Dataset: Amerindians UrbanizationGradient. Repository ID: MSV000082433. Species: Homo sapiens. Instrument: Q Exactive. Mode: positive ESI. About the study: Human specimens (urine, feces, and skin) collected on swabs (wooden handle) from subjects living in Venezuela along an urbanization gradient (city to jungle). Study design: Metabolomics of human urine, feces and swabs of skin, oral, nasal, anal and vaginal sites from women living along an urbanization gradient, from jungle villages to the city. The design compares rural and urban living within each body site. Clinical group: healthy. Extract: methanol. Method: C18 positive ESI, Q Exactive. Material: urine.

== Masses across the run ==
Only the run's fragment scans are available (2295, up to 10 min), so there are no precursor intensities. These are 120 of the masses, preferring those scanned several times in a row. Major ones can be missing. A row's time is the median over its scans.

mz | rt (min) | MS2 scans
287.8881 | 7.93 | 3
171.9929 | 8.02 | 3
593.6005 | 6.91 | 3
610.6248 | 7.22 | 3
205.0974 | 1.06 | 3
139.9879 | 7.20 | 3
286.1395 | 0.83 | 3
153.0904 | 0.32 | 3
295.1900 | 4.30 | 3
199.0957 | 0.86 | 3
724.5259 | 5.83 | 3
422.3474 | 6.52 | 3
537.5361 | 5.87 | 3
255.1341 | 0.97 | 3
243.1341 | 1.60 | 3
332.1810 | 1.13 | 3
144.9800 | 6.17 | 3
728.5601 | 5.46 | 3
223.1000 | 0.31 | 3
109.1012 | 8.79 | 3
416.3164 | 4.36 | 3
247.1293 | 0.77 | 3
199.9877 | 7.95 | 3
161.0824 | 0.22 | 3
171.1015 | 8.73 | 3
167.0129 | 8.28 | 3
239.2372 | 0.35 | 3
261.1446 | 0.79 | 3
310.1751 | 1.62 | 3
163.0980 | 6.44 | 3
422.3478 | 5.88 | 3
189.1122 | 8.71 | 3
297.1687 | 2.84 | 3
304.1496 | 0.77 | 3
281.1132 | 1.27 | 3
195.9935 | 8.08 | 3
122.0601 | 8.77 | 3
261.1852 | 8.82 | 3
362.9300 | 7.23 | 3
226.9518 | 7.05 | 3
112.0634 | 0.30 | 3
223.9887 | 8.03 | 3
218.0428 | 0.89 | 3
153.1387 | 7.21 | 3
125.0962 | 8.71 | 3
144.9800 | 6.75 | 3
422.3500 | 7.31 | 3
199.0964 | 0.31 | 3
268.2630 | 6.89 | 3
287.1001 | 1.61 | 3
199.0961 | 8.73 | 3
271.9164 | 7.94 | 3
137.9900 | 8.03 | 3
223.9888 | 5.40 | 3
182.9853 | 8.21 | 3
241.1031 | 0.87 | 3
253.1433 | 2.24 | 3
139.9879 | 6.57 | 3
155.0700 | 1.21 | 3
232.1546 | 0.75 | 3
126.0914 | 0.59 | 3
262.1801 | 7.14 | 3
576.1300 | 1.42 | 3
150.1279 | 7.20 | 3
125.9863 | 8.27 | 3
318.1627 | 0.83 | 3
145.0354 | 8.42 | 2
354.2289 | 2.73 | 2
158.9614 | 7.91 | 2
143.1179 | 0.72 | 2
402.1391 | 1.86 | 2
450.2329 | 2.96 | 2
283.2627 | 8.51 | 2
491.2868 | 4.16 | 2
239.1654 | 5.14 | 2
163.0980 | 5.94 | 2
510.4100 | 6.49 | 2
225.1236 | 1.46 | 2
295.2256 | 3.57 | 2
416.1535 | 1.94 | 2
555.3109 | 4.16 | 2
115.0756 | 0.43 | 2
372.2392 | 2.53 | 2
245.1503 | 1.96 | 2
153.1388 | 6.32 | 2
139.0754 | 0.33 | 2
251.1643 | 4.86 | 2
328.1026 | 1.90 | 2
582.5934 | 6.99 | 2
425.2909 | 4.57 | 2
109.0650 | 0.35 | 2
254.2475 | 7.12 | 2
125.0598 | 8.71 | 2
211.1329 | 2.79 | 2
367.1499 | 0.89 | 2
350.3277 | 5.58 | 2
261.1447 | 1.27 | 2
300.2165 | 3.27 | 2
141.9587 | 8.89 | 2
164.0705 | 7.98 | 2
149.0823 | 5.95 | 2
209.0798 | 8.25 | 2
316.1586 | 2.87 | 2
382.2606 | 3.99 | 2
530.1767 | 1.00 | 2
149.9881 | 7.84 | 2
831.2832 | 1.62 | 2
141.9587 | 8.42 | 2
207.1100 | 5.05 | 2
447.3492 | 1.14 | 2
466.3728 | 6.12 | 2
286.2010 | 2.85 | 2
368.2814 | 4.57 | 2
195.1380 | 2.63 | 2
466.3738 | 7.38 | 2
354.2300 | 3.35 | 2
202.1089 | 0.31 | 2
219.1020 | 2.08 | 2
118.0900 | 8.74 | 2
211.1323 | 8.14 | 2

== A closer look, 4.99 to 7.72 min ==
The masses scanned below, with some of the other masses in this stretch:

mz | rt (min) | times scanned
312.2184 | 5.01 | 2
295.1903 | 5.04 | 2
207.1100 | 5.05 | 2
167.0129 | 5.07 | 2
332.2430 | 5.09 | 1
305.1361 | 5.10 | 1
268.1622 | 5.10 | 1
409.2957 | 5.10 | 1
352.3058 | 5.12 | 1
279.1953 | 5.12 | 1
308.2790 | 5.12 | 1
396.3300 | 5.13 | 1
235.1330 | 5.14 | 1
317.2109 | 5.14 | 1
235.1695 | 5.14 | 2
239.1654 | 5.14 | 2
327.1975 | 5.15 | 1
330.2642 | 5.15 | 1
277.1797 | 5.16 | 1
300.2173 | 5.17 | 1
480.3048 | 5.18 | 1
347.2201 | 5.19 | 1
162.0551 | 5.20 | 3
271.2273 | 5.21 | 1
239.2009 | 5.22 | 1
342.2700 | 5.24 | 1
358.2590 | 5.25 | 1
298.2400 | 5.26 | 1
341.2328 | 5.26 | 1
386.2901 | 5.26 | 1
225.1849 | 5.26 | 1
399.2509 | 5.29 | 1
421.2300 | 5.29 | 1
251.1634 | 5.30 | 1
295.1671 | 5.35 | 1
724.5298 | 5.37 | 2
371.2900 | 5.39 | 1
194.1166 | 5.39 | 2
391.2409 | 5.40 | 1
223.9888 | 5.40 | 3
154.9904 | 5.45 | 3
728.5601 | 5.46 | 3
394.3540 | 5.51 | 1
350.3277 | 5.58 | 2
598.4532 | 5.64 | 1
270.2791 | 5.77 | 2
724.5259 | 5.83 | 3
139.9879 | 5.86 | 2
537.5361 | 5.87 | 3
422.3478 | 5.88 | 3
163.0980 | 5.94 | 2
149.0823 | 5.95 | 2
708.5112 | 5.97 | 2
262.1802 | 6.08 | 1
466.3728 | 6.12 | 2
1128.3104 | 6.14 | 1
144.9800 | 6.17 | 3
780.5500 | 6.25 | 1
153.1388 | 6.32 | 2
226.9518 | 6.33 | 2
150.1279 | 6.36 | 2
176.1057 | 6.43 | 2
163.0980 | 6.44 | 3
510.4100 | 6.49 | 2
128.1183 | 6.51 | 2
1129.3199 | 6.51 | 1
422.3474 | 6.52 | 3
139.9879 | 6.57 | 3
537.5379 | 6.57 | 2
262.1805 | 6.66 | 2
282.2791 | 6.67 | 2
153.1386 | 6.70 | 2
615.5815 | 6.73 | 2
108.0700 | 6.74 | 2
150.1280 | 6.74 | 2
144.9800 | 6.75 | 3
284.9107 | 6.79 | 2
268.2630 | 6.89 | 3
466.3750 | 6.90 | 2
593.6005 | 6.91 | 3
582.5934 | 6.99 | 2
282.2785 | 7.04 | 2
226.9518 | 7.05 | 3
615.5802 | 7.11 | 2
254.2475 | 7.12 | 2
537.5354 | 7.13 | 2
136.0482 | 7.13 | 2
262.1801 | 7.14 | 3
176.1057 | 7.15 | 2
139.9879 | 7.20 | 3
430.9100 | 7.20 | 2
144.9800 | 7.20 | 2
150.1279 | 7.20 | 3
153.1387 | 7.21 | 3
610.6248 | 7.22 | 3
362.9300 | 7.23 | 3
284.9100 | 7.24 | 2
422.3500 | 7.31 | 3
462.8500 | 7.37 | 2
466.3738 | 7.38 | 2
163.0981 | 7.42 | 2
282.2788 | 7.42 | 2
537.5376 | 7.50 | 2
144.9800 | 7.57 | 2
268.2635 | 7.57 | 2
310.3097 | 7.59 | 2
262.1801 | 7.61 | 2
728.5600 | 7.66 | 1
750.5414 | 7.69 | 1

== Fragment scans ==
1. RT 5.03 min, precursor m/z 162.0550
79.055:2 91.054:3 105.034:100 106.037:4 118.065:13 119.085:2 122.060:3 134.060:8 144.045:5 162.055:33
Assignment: Ion formula C9H8NO2+; adduct and structure open. (p = 0.99).
Peak formulas, by exact mass: 162.055: C9H8NO2+ precursor | 144.045: C9H6NO+ (H2O lost) | 134.060: C8H8NO+ (CO lost) | 118.065: C8H8N+ (CO2 lost) | 105.034: C7H5O+ (C2H3NO lost)

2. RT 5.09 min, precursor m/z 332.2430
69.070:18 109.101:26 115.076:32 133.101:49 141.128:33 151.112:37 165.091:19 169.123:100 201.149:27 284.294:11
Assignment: Ion formula probably C17H34NO5+. (p = 0.80).
Peak formulas, by exact mass: 201.149: C11H21O3+ (C6H13NO2 lost) | 169.123: C10H17O2+ (C7H17NO3 lost) | 165.091: C10H13O2+ | 151.112: C10H15O+ | 141.128: C9H17O+ (C8H17NO4 lost) | 133.101: C10H13+ | 115.076: C6H11O2+ | 109.101: C8H13+ | 69.070: C5H9+

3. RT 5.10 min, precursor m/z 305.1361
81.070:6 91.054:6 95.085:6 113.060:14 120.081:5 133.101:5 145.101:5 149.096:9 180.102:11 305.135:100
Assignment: Small ions: 145.101 C11H13+, 133.101 C10H13+, 120.081 C8H10N+, 113.060 C6H9O2+, 95.085 C7H11+, 91.054 C7H7+, 81.070 C6H9+. Possible markers: 120.081 (phenylalanine immonium), 91.054 (benzyl or tropylium).

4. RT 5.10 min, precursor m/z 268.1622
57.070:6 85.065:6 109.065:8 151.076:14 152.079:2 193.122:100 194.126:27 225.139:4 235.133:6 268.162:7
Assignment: C15H23O4+; most likely C15H22O4 as [M+H]+. No structure assigned. The selected precursor is its M+1 isotope peak. (p = 0.85)

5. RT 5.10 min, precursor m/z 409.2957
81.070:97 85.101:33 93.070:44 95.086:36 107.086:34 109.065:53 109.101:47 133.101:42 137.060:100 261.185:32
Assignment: Ion formula probably C24H41O5+. Another ion of the same compound would help confirm this. (p = 0.87).
Peak formulas, by exact mass: 261.185: C17H25O2+ (C7H16O3 lost) | 137.060: C8H9O2+ | 133.101: C10H13+ | 109.101: C8H13+ | 109.065: C7H9O+ | 107.086: C8H11+ | 95.086: C7H11+ | 93.070: C7H9+ | 85.101: C6H13+ | 81.070: C6H9+

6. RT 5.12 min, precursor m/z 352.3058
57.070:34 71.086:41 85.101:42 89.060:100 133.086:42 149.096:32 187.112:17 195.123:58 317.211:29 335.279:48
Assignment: C18H42NO5+; most likely C18H38O5 as [M+NH4]+. No structure assigned. (p = 0.93). Likely class: Organooxygen compounds.
Chance of each structure for C18H38O5 [M+NH4]+: 2-[2-[2-(2-decoxyethoxy)ethoxy]ethoxy]ethanol, CCCCCCCCCCOCCOCCOCCOCCO, p=0.19 | not listed, p=0.81
Peak formulas, by exact mass: 335.279: C18H39O5+ (NH3 lost) | 195.123: C8H19O5+ (C10H23N lost) | 149.096: C10H13O+ | 85.101: C6H13+ | 71.086: C5H11+ | 57.070: C4H9+

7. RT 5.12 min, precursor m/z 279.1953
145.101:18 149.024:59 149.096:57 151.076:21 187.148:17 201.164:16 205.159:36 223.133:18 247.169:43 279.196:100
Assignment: Ion formula C17H27O3+; adduct and structure open. (p = 1.00).
Peak formulas, by exact mass: 279.196: C17H27O3+ precursor | 247.169: C16H23O2+ (CH4O lost) | 223.133: C13H19O3+ (C4H8 lost) | 205.159: C14H21O+ (C3H6O2 lost) | 201.164: C15H21+ (C2H6O3 lost) | 187.148: C14H19+ (C3H8O3 lost) | 151.076: C9H11O2+ (C8H16O lost) | 149.096: C10H13O+ (C7H14O2 lost) | 145.101: C11H13+ (C6H14O3 lost)

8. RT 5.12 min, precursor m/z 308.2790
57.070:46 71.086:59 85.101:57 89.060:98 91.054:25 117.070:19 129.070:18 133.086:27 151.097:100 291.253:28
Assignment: Tentatively 2-[2-(2-decoxyethoxy)ethoxy]ethanol, CCCCCCCCCCOCCOCCOCCO or a related isomer (C16H34O4, [M+NH4]+). (p = 0.50). Likely class: Organooxygen compounds.
Chance of each structure for C16H34O4 [M+NH4]+: 2-[2-(2-decoxyethoxy)ethoxy]ethanol, CCCCCCCCCCOCCOCCOCCO, p=0.32 | 2-[2-[2-(7-methylnonoxy)ethoxy]ethoxy]ethanol, CCC(C)CCCCCCOCCOCCOCCO, p=0.06 | 2-[2-[2-(8-methylnonoxy)ethoxy]ethoxy]ethanol, CC(C)CCCCCCCOCCOCCOCCO, p=0.05 | 2-[2-[2-(3-methylnonoxy)ethoxy]ethoxy]ethanol, CCCCCCC(C)CCOCCOCCOCCO, p=0.04 | 2-[2-[2-(2-methylnonoxy)ethoxy]ethoxy]ethanol, CCCCCCCC(C)COCCOCCOCCO, p=0.03 | not listed, p=0.50
Peak formulas, by exact mass: 291.253: C16H35O4+ (NH3 lost) | 151.097: C6H15O4+ (C10H23N lost) | 91.054: C7H7+ | 85.101: C6H13+ | 71.086: C5H11+ | 57.070: C4H9+

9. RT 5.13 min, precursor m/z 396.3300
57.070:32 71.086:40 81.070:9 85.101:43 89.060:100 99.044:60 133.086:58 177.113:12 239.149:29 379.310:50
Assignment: Tentatively 2-[2-[2-[2-(2-decoxyethoxy)ethoxy]ethoxy]ethoxy]ethanol, CCCCCCCCCCOCCOCCOCCOCCOCCO or a related isomer (C20H42O6, [M+NH4]+). (p = 0.51). Likely class: Organooxygen compounds.
Peak formulas, by exact mass: 239.149: C10H23O6+ (C10H23N lost) | 177.113: C8H17O4+ | 133.086: C6H13O3+ | 99.044: C5H7O2+ | 89.060: C4H9O2+ | 85.101: C6H13+ | 81.070: C6H9+ | 71.086: C5H11+ | 57.070: C4H9+

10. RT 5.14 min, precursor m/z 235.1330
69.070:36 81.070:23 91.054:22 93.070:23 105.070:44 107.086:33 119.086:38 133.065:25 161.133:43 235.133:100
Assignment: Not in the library, but it fragments like 8a-methyl-3,5-dimethylidene-dodecahydronaphtho[2,3-b]furan-2-one (C=C1C(=O)OC2CC3(C)CCCC(=C)C3CC12) offset by +1.9793 = +O -CH2. Ion C14H19O3+, neutral C14H18O3. Treat the relationship as a lead only.
Peak formulas, by exact mass: 235.133: C14H19O3+ precursor | 161.133: C12H17+ (C2H2O3 lost) | 133.065: C9H9O+ (C5H10O2 lost) | 119.086: C9H11+ (C5H8O3 lost) | 107.086: C8H11+ (C6H8O3 lost) | 105.070: C8H9+ (C6H10O3 lost) | 93.070: C7H9+ (C7H10O3 lost) | 91.054: C7H7+ (C7H12O3 lost) | 81.070: C6H9+ (C8H10O3 lost) | 69.070: C5H9+ (C9H10O3 lost)

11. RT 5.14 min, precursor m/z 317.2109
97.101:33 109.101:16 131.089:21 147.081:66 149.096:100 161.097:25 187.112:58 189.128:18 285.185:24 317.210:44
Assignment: Mass differences fit CH4O to 285.185. Small ions: 149.096 C10H13O+, 109.101 C8H13+, 97.101 C7H13+.

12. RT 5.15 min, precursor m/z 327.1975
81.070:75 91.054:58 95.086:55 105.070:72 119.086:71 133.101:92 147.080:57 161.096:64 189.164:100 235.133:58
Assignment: Ion formula probably C21H27O3+. A better scan would help confirm this. (p = 0.77).
Chance of each structure for C21H26O3 [M+H]+: Moxestrol, C#CC1(O)CCC2C3CCc4cc(O)ccc4C3C(OC)CC21C, p=0.27 | not listed, p=0.73
Peak formulas, by exact mass: 235.133: C14H19O3+ (C7H8 lost) | 189.164: C14H21+ (C7H6O3 lost) | 161.096: C11H13O+ (C10H14O2 lost) | 147.080: C10H11O+ (C11H16O2 lost) | 133.101: C10H13+ (C11H14O3 lost) | 119.086: C9H11+ | 105.070: C8H9+ | 95.086: C7H11+ | 91.054: C7H7+ | 81.070: C6H9+

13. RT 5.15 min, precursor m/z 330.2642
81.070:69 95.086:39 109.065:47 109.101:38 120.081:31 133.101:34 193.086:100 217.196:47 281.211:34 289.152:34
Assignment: Ion formula C18H36NO4+; adduct and structure open. (p = 0.99).
Peak formulas, by exact mass: 281.211: C17H29O3+ | 217.196: C16H25+ | 133.101: C10H13+ | 109.101: C8H13+ | 109.065: C7H9O+ | 95.086: C7H11+ | 81.070: C6H9+

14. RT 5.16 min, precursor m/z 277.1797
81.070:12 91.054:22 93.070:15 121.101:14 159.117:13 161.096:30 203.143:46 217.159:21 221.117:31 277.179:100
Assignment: Ion formula C17H25O3+; adduct and structure open. (p = 1.00).
Peak formulas, by exact mass: 277.179: C17H25O3+ precursor | 221.117: C13H17O3+ (C4H8 lost) | 217.159: C15H21O+ (C2H4O2 lost) | 203.143: C14H19O+ (C3H6O2 lost) | 161.096: C11H13O+ (C6H12O2 lost) | 159.117: C12H15+ (C5H10O3 lost) | 121.101: C9H13+ (C8H12O3 lost) | 93.070: C7H9+ (C10H16O3 lost) | 91.054: C7H7+ (C10H18O3 lost) | 81.070: C6H9+ (C11H16O3 lost)

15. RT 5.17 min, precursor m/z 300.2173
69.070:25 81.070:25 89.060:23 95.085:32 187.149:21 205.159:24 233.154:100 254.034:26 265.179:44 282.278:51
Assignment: Ion formula probably C16H30NO4+. (p = 0.67).
Peak formulas, by exact mass: 265.179: C16H25O3+ (H2O + NH3 lost) | 233.154: C15H21O2+ | 205.159: C14H21O+ | 187.149: C14H19+ | 95.085: C7H11+ | 81.070: C6H9+ | 69.070: C5H9+

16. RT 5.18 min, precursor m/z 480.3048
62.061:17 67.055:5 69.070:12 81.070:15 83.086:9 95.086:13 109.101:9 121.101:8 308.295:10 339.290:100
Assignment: Small ions: 121.101 C9H13+, 109.101 C8H13+, 95.086 C7H11+, 83.086 C6H11+, 81.070 C6H9+, 69.070 C5H9+, 62.061 C2H8NO+.

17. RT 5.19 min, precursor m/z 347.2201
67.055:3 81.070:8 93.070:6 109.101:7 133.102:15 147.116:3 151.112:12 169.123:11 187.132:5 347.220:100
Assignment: Ion formula probably C19H32NaO4+. Another ion of the same compound would help confirm this. (p = 0.76).
Peak formulas, by exact mass: 347.220: C19H32NaO4+ precursor | 187.132: C10H19O3+ (C9H13NaO lost) | 169.123: C10H17O2+ (C9H15NaO2 lost) | 151.112: C10H15O+ (C9H17NaO3 lost) | 147.116: C11H15+ | 133.102: C10H13+ | 109.101: C8H13+ | 93.070: C7H9+ | 81.070: C6H9+ | 67.055: C5H7+

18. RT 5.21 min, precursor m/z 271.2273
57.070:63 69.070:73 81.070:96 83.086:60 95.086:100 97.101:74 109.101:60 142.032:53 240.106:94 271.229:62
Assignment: Small ions: 109.101 C8H13+, 97.101 C7H13+, 95.086 C7H11+, 83.086 C6H11+, 81.070 C6H9+, 69.070 C5H9+, 57.070 C4H9+.

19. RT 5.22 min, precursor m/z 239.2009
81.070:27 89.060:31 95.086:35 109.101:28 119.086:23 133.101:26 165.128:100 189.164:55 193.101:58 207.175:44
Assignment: Tentatively the lipid FA 14:2 methyl ester (C15H26O2, [M+H]+). (p = 0.50).
Peak formulas, by exact mass: 207.175: C14H23O+ (CH4O lost) | 189.164: C14H21+ | 165.128: C11H17O+ (C4H10O lost) | 119.086: C9H11+ | 109.101: C8H13+ (C7H14O2 lost) | 95.086: C7H11+ (C8H16O2 lost) | 81.070: C6H9+ (C9H18O2 lost)

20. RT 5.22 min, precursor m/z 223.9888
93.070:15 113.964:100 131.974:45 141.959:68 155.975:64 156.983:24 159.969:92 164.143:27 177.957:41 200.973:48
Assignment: Likely inorganic or metal-containing ion. (p = 0.80)

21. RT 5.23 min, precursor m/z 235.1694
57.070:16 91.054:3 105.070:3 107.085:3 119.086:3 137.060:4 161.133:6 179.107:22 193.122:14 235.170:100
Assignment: Ion formula C15H23O2+; adduct and structure open. (p = 1.00).
Peak formulas, by exact mass: 235.170: C15H23O2+ precursor | 193.122: C12H17O2+ (C3H6 lost) | 179.107: C11H15O2+ (C4H8 lost) | 161.133: C12H17+ (C3H6O2 lost) | 137.060: C8H9O2+ (C7H14 lost) | 119.086: C9H11+ (C6H12O2 lost) | 107.085: C8H11+ (C7H12O2 lost) | 105.070: C8H9+ (C7H14O2 lost) | 91.054: C7H7+ (C8H16O2 lost) | 57.070: C4H9+ (C11H14O2 lost)

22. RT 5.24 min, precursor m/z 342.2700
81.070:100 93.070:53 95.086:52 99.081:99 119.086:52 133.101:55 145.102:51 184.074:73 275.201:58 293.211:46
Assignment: Small ions: 133.101 C10H13+, 119.086 C9H11+, 99.081 C6H11O+, 95.086 C7H11+, 93.070 C7H9+, 81.070 C6H9+.

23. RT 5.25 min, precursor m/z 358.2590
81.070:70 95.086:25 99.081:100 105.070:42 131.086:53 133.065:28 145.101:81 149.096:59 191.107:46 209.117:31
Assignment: C19H36NO5+; most likely C19H32O5 as [M+NH4]+. No structure assigned. (p = 0.84).
Peak formulas, by exact mass: 191.107: C12H15O2+ | 149.096: C10H13O+ | 145.101: C11H13+ | 133.065: C9H9O+ | 131.086: C10H11+ | 105.070: C8H9+ | 99.081: C6H11O+ | 95.086: C7H11+ | 81.070: C6H9+

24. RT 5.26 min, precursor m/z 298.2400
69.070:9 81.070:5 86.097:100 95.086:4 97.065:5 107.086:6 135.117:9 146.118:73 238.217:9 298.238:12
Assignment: C17H32NO3+; most likely C17H31NO3 as [M+H]+. No structure assigned. (p = 0.72).
Peak formulas, by exact mass: 298.238: C17H32NO3+ precursor | 238.217: C15H28NO+ (C2H4O2 lost) | 146.118: C7H16NO2+ (C10H16O lost) | 135.117: C10H15+ (C7H17NO3 lost) | 107.086: C8H11+ (C9H21NO3 lost) | 97.065: C6H9O+ | 95.086: C7H11+ | 86.097: C5H12N+ | 81.070: C6H9+ | 69.070: C5H9+

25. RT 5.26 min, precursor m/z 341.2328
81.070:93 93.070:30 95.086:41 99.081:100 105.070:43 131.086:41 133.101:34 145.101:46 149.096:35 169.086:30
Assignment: Comes out with scan 23, and the two masses fit one molecule, C19H32O5, as [M+NH4]+ there and [M+H]+ here. So this ion is probably C19H33O5+.
Peak formulas, by exact mass: 169.086: C9H13O3+ (C10H20O2 lost) | 149.096: C10H13O+ (C9H20O4 lost) | 145.101: C11H13+ | 133.101: C10H13+ | 131.086: C10H11+ | 105.070: C8H9+ | 99.081: C6H11O+ | 95.086: C7H11+ | 93.070: C7H9+ | 81.070: C6H9+

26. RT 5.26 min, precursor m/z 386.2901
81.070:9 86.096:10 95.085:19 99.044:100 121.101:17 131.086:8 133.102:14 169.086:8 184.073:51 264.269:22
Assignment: Small ions: 133.102 C10H13+, 131.086 C10H11+, 121.101 C9H13+, 99.044 C5H7O2+, 95.085 C7H11+, 86.096 C5H12N+, 81.070 C6H9+.

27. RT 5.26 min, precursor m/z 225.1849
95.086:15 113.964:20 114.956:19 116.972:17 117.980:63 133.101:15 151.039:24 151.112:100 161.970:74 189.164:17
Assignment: Ion formula C14H25O2+; adduct and structure open. A better scan would help confirm this. Some main peaks are unassigned, so the spectrum may be mixed.

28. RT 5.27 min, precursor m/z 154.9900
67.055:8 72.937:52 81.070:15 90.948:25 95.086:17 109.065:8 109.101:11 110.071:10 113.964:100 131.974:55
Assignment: Probably not a sample metabolite as such: iron adduct ion, FeC4H7N2O+. (p = 0.96)

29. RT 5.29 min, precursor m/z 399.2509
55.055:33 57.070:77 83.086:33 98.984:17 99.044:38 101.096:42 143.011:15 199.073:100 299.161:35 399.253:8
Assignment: Best structure, with high confidence: Tri(butoxyethyl)phosphate, CCCCOCCOP(=O)(OCCOCCCC)OCCOCCCC (C18H39O7P, [M+H]+). (p = 0.96). Likely class: Organic phosphoric acids and derivatives.
Chance of each structure for C18H39O7P [M+H]+: Tri(butoxyethyl)phosphate, CCCCOCCOP(=O)(OCCOCCCC)OCCOCCCC, p=0.96 | not listed, p=0.04
Peak formulas, by exact mass: 399.253: C18H40O7P+ precursor | 299.161: C12H28O6P+ (piece *OP(=O)(OCCOCCCC)OCCOCCCC) | 199.073: C6H16O5P+ | 143.011: C2H8O5P+ | 101.096: C6H13O+ (piece *CCOCCCC) | 99.044: C5H7O2+ | 98.984: H4O4P+ | 83.086: C6H11+ | 57.070: C4H9+ (piece *CCCC) | 55.055: C4H7+

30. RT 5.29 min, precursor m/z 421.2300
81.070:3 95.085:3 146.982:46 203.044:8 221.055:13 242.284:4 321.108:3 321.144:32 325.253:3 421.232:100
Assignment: C18H39NaO7P+; most likely C18H39O7P as [M+Na]+. No structure assigned. (p = 0.97). Likely class: Organic phosphoric acids and derivatives.
Chance of each structure for C18H39O7P [M+Na]+: Tri(butoxyethyl)phosphate, CCCCOCCOP(=O)(OCCOCCCC)OCCOCCCC, p=0.17 | not listed, p=0.83
Peak formulas, by exact mass: 421.232: C18H39NaO7P+ precursor | 321.144: C12H27NaO6P+ (C6H12O lost) | 321.108: C11H23NaO7P+ (C7H16 lost) | 221.055: C6H15NaO5P+ | 203.044: C6H13NaO4P+ | 146.982: C2H5NaO4P+ | 95.085: C7H11+ | 81.070: C6H9+

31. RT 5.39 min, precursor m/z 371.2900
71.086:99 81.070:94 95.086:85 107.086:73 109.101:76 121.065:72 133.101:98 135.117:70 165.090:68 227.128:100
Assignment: Ranked ion formulas (unconfirmed): C20H39N2O4+ 0.82. Top candidate: [M+H]+ of C20H38N2O4. Under C20H39N2O4+: peaks explained: 227.128 C12H19O4+, 165.090 C10H13O2+, 135.117 C10H15+, 133.101 C10H13+, 121.065 C8H9O+, 109.101 C8H13+, 107.086 C8H11+, 95.086 C7H11+, 81.070 C6H9+, 71.086 C5H11+.

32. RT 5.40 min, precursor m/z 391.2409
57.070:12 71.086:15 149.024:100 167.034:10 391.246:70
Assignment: Small ions: 71.086 C5H11+, 57.070 C4H9+.

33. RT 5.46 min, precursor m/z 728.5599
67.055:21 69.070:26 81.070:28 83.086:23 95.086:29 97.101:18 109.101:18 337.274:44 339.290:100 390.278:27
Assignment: C41H79NO7P+; most likely C41H78NO7P as [M+H]+. No structure assigned. (p = 0.99). Likely class: Glycerophospholipids.
Peak formulas, by exact mass: 390.278: C20H41NO4P+ | 339.290: C21H39O3+ | 337.274: C21H37O3+ | 109.101: C8H13+ | 97.101: C7H13+ | 95.086: C7H11+ | 83.086: C6H11+ | 81.070: C6H9+ | 69.070: C5H9+ | 67.055: C5H7+

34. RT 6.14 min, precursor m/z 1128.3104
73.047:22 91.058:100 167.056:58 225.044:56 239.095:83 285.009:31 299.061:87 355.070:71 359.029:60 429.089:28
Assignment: Likely siloxane background ion. (p = 0.95)

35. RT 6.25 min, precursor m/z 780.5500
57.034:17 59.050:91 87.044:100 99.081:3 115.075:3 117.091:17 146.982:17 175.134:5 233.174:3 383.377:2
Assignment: Likely the lipid PC 34:2 (C42H80NO8P, [M+Na]+). Another ion of the same compound would help confirm this. (p = 0.72).
Peak formulas, by exact mass: 175.134: C9H19O3+ | 146.982: C2H5NaO4P+ | 117.091: C6H13O2+ | 87.044: C4H7O2+ | 59.050: C3H7O+ | 57.034: C3H5O+

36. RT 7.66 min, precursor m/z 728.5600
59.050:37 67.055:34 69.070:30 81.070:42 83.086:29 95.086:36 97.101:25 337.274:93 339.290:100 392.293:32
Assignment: C41H79NO7P+; most likely C41H78NO7P as [M+H]+. No structure assigned. (p = 0.98). Likely class: Glycerophospholipids.
Peak formulas, by exact mass: 392.293: C20H43NO4P+ | 339.290: C21H39O3+ | 337.274: C21H37O3+ | 97.101: C7H13+ | 95.086: C7H11+ | 83.086: C6H11+ | 81.070: C6H9+ | 69.070: C5H9+ | 67.055: C5H7+ | 59.050: C3H7O+

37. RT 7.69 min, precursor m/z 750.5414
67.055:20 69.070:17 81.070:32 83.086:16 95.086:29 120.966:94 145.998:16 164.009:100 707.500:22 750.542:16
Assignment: Comes out with scan 36, and the two masses fit one molecule, C41H78NO7P, as [M+H]+ there and [M+Na]+ here. That would make the ion C41H78NNaO7P+.
Peak formulas, by exact mass: 750.542: C41H78NNaO7P+ precursor | 707.500: C39H73NaO7P+ (C2H5N lost) | 164.009: C2H8NNaO4P+ | 145.998: C2H6NNaO3P+ | 95.086: C7H11+ | 83.086: C6H11+ | 81.070: C6H9+ | 69.070: C5H9+ | 67.055: C5H7+

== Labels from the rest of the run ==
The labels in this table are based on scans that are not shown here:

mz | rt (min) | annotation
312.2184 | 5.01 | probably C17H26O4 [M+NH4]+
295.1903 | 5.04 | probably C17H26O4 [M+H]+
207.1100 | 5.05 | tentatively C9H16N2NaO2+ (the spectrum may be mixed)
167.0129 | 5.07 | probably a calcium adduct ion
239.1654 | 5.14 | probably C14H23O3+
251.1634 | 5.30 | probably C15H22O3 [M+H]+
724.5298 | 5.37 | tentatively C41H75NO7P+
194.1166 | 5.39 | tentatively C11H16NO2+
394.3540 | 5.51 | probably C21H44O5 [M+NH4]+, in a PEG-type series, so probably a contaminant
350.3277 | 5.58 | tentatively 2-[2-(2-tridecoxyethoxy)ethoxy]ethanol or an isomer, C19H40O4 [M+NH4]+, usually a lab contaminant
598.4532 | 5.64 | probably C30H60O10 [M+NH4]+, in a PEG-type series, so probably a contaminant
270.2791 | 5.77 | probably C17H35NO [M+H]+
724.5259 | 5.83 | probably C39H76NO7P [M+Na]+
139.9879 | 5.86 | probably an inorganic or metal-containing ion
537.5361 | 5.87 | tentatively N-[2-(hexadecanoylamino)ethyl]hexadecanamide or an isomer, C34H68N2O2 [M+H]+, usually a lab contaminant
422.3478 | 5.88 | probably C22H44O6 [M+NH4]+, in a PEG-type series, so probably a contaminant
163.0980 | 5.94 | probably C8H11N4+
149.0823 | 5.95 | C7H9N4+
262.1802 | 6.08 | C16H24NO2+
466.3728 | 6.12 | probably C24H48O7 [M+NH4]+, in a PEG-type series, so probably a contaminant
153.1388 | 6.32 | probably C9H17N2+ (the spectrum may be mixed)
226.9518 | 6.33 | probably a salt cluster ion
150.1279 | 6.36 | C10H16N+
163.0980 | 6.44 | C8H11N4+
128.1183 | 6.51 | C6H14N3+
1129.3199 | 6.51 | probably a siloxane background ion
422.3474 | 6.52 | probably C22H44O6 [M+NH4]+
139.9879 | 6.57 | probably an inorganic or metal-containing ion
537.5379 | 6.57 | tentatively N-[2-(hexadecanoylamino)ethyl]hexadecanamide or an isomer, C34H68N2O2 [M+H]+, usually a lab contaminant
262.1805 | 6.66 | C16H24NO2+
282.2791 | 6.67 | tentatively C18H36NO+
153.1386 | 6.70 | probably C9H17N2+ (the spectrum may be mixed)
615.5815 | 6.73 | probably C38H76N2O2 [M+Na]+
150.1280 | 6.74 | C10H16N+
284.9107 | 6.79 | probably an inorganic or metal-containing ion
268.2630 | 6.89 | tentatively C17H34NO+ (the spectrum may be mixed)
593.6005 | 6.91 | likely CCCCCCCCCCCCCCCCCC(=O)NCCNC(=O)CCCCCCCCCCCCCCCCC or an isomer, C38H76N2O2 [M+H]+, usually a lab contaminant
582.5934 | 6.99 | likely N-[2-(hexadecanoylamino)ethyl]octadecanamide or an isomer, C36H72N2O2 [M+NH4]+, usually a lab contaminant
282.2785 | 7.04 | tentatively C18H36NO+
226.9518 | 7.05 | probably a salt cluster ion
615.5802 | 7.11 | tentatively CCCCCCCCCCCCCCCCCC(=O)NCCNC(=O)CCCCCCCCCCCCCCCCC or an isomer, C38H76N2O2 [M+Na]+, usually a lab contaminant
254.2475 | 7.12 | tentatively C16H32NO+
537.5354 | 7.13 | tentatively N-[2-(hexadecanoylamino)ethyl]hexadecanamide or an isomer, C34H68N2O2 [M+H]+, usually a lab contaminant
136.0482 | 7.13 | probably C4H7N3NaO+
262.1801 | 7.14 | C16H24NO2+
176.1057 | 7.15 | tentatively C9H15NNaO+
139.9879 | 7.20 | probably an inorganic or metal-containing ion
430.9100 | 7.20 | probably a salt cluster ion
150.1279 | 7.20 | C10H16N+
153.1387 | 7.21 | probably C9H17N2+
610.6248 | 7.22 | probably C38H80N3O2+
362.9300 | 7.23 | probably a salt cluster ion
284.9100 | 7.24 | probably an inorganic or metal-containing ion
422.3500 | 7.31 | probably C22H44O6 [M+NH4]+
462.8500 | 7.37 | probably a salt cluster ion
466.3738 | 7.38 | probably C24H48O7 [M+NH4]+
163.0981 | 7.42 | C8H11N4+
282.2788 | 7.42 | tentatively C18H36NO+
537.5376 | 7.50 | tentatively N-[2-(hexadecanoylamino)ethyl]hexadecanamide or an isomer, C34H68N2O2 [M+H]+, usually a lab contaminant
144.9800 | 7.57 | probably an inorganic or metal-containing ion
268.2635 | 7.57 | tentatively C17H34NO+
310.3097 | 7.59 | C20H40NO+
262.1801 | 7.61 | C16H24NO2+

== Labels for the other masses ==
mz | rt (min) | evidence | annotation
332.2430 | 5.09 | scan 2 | tentatively C17H34NO5+
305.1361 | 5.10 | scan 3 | unassigned
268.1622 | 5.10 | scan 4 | perhaps an isotope peak of C15H23O4+
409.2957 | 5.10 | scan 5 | tentatively C24H41O5+
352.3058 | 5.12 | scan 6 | probably C18H38O5 [M+NH4]+
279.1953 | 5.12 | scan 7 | C17H27O3+
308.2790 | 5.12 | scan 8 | tentatively 2-[2-(2-decoxyethoxy)ethoxy]ethanol or an isomer, C16H34O4 [M+NH4]+, usually a lab contaminant
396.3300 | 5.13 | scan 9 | tentatively 2-[2-[2-[2-(2-decoxyethoxy)ethoxy]ethoxy]ethoxy]ethanol or an isomer, C20H42O6 [M+NH4]+, usually a lab contaminant
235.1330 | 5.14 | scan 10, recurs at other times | C14H19O3+ (perhaps background, or a peak's tail)
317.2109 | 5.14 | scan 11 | unassigned
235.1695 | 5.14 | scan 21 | C15H23O2+
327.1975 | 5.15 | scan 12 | tentatively C21H27O3+
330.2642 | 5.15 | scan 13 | C18H36NO4+
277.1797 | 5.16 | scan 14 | C17H25O3+
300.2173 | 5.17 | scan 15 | tentatively C16H30NO4+
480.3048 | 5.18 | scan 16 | unassigned
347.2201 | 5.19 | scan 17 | tentatively C19H32NaO4+
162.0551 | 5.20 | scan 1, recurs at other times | C9H8NO2+ (perhaps background, or a peak's tail)
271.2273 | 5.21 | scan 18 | unassigned
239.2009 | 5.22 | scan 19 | tentatively FA 14:2 methyl ester, C15H26O2 [M+H]+
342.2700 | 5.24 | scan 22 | unassigned
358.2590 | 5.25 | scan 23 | probably C19H32O5 [M+NH4]+
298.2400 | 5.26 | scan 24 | probably C17H31NO3 [M+H]+
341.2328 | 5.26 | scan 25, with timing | probably [M+H]+ of the molecule that gives 358.2590 (C19H32O5)
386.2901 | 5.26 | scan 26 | unassigned
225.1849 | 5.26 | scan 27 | probably C14H25O2+ (the spectrum may be mixed)
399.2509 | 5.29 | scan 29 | Tri(butoxyethyl)phosphate, C18H39O7P [M+H]+, usually a lab contaminant
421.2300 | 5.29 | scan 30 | probably C18H39O7P [M+Na]+
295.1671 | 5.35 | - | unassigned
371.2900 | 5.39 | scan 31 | unassigned
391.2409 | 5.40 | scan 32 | unassigned
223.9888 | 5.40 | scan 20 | probably an inorganic or metal-containing ion
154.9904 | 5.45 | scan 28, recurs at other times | probably an iron adduct ion (perhaps background, or a peak's tail)
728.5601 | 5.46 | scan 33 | probably C41H78NO7P [M+H]+
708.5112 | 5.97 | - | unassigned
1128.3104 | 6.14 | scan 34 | probably a siloxane background ion
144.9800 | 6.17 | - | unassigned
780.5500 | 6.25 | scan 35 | likely PC 34:2, C42H80NO8P [M+Na]+
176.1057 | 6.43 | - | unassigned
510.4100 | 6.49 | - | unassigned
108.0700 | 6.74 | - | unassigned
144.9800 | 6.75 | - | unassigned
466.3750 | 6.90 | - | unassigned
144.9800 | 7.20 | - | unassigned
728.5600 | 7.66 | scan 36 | probably C41H78NO7P [M+H]+
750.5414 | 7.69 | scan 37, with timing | probably [M+Na]+ of the molecule that gives 728.5600 (C41H78NO7P)

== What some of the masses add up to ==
- At 5.25 min, 2 masses probably come from one molecule, C19H32O5: 358.2590 [M+NH4]+ and 341.2328 [M+H]+.
- At 7.66 min, 2 masses probably come from one molecule, C41H78NO7P: 728.5600 [M+H]+ and 750.5414 [M+Na]+.